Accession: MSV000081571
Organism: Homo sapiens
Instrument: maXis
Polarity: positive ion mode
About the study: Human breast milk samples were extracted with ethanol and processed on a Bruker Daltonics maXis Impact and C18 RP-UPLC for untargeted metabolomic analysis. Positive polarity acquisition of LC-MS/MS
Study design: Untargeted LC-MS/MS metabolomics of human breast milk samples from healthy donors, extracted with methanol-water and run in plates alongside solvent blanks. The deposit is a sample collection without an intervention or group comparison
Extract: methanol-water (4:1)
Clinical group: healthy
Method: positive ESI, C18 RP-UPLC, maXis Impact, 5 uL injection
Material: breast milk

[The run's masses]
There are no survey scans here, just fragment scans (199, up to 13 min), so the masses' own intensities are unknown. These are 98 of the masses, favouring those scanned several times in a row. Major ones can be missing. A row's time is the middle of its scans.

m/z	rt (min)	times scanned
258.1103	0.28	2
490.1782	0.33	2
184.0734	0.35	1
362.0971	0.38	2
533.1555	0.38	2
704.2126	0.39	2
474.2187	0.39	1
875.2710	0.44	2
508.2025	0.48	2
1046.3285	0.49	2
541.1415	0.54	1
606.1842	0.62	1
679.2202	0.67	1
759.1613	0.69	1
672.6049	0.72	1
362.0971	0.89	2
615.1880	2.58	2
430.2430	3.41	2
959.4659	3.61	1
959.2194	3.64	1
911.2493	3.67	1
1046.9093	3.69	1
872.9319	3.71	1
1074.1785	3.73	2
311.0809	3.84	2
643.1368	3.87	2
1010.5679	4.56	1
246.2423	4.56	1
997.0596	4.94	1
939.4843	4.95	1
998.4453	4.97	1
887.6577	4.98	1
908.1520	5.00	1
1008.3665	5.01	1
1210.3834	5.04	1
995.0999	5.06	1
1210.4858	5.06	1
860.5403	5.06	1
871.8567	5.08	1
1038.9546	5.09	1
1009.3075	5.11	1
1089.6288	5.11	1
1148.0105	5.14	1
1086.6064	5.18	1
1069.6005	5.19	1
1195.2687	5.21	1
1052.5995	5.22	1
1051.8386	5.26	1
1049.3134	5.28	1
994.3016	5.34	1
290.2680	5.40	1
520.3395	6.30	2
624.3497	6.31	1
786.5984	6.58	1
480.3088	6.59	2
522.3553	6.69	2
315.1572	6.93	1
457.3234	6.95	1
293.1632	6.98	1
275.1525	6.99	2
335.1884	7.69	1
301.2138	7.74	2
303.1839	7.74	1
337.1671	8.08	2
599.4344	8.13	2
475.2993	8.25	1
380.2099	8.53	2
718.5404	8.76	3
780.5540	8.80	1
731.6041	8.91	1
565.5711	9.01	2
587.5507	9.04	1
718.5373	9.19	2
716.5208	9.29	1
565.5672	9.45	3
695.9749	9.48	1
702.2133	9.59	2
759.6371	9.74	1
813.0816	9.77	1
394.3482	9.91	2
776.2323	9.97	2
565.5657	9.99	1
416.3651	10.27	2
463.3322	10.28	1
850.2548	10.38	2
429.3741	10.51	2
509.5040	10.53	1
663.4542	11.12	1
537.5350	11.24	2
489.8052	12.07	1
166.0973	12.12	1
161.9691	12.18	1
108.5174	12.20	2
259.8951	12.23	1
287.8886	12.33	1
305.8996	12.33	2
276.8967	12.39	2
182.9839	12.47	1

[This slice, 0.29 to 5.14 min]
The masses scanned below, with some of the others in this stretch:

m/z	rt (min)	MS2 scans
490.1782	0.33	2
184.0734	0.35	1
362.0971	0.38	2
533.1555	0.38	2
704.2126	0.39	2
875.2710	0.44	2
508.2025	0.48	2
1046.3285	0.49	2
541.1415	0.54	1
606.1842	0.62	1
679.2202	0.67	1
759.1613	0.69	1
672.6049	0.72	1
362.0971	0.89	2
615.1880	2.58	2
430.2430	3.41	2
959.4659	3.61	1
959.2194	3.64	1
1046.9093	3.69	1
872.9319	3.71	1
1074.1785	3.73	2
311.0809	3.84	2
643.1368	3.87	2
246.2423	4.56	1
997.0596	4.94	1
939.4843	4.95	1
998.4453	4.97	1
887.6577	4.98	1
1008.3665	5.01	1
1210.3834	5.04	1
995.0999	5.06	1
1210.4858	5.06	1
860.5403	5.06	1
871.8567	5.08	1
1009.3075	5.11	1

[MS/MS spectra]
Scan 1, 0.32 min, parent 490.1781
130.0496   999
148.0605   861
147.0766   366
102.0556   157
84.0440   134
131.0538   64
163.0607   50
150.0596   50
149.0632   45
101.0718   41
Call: Probably not a sample metabolite as such: magnesium adduct ion, MgC17H30N4O11+.

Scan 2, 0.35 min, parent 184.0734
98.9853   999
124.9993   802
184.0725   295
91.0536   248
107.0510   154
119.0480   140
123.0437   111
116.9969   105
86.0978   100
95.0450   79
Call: Ion formula C5H15NO4P+; adduct and structure open. A better scan would help confirm this.

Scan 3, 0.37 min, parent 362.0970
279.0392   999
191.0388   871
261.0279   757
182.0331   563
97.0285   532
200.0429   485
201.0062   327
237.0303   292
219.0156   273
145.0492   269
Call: Mass differences fit C6H10O5 to 200.0429, C6H12O6 to 182.0331. Low-mass fragments fit 97.0285 C5H5O2+. No confident formula. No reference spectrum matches.

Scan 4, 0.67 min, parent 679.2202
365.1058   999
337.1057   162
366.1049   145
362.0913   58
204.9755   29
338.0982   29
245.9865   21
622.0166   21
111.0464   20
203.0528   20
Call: Candidate ion formulas, none certain: C27H39N2O18+ 0.18. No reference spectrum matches.

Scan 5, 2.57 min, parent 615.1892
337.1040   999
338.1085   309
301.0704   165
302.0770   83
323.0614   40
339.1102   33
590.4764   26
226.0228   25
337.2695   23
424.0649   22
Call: No confident formula. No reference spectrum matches.

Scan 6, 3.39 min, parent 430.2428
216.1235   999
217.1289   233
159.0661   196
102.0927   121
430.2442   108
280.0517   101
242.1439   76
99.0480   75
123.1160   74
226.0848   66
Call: Best ion formula, uncertain: C21H36NO8+. A better scan would help confirm this.
Peaks:
m/z 430.2442 C21H36NO8+ precursor
m/z 216.1235 C10H18NO4+
m/z 159.0661 C7H11O4+
m/z 123.1160 C9H15+

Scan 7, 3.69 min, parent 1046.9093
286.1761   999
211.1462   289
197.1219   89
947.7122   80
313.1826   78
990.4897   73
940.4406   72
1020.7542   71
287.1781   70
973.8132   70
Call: Best ion formula, uncertain: C68H120NO6+.

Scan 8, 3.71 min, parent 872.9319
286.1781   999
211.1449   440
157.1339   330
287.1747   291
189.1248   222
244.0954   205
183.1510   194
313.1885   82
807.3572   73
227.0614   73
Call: Low-mass fragments fit 157.1339 C8H17N2O+. No confident formula. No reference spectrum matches.

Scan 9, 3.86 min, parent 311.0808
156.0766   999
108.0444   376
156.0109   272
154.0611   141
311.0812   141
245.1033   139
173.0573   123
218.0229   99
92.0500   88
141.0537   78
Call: [M+H]+ of C12H14N4O4S, probably Sulfadimethoxine, COc1cc(NS(=O)(=O)c2ccc(N)cc2)nc(OC)n1.
Peaks:
m/z 311.0812 C12H15N4O4S+ precursor
m/z 245.1033 C12H13N4O2+ (loss of H2O2S)
m/z 218.0229 C6H8N3O4S+ (piece *S(=O)(=O)Nc1cc(OC)nc(OC)n1)
m/z 156.0766 C6H10N3O2+ (piece *Nc1cc(OC)nc(OC)n1)
m/z 156.0109 C6H6NO2S+ (piece *S(=O)(=O)c1ccc(N)cc1)
m/z 154.0611 C6H8N3O2+ (piece *Nc1cc(OC)nc(OC)n1)
m/z 141.0537 C7H9O3+ (loss of C5H6N4OS)
m/z 108.0444 C6H6NO+
m/z 92.0500 C6H6N+ (piece *c1ccc(N)cc1)
Structure candidates for C12H14N4O4S [M+H]+, most likely first:
Sulfadimethoxine, COc1cc(NS(=O)(=O)c2ccc(N)cc2)nc(OC)n1 (0.78)
sulphamoprine, COc1cc(OC)nc(NS(=O)(=O)c2ccc(N)cc2)n1 (0.09)
Sulfadoxine, COc1ncnc(NS(=O)(=O)c2ccc(N)cc2)c1OC (0.05)
other (0.08)

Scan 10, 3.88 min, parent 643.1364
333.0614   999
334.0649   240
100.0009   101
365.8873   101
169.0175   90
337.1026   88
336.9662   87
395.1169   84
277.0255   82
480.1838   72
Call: Appears at about the same time as scan 9, and together they fit one molecule, C12H14N4O4S, as [M+H]+ there and [2M+Na]+ here. That would make the ion C24H28N8NaO8S2+.
Peaks:
m/z 169.0175 C5H5N4OS+
m/z 100.0009 CH3NNaO3+

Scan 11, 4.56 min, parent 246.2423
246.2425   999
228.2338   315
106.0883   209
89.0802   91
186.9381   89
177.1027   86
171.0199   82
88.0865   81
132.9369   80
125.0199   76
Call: Ion formula C14H32NO2+; adduct and structure open. A better scan would help confirm this.

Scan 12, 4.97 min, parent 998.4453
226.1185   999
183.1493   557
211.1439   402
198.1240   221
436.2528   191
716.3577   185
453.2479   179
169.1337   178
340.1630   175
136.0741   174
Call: Low-mass fragments fit 169.1337 C9H17N2O+. No confident formula. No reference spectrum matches.

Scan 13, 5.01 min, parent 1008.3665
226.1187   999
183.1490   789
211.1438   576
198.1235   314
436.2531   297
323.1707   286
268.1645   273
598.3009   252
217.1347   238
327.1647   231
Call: No confident formula. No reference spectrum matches.

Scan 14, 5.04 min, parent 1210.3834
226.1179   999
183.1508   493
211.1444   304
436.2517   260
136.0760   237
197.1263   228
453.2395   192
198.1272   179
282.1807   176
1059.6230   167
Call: Low-mass fragments fit 136.0760 C8H10NO+. Commonly read as 136.0760 (tyrosine immonium), though other structures fit. No confident formula. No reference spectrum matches.

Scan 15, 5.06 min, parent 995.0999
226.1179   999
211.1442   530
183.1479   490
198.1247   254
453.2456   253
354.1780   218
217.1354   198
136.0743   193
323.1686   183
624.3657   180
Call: No confident formula. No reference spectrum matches.

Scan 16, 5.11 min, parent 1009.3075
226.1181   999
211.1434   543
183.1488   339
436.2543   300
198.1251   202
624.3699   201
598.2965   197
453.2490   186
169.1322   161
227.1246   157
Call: No confident formula. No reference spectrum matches.

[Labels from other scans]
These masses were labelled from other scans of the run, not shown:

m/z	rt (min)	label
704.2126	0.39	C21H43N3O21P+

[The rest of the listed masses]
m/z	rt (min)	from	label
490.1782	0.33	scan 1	probably a magnesium adduct ion
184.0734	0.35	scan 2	probably C5H15NO4P+
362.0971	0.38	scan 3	unknown
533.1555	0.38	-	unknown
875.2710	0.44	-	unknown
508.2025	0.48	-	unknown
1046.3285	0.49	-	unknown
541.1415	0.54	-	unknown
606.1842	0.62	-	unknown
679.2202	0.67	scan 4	unknown
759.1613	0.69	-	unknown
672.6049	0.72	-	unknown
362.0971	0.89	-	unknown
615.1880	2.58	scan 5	unknown
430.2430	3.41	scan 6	tentatively C21H36NO8+
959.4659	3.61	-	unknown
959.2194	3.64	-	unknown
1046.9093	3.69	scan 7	tentatively C68H120NO6+
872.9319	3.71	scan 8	unknown
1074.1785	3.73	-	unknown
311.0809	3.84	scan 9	likely Sulfadimethoxine, C12H14N4O4S [M+H]+, often an added standard
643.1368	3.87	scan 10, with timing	probably [2M+Na]+ of the molecule that gives 311.0809 (likely Sulfadimethoxine), often an added standard
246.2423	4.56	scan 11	probably C14H32NO2+
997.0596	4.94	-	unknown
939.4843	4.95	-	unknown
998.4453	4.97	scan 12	unknown
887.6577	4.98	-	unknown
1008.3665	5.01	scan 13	unknown
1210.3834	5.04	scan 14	unknown
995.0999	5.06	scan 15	unknown
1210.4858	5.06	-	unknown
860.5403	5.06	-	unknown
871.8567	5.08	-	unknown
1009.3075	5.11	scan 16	unknown

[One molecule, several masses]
- At 3.84 min, 2 masses probably come from one molecule, likely Sulfadimethoxine (C12H14N4O4S), often an added standard: 311.0809 [M+H]+ and 643.1368 [2M+Na]+.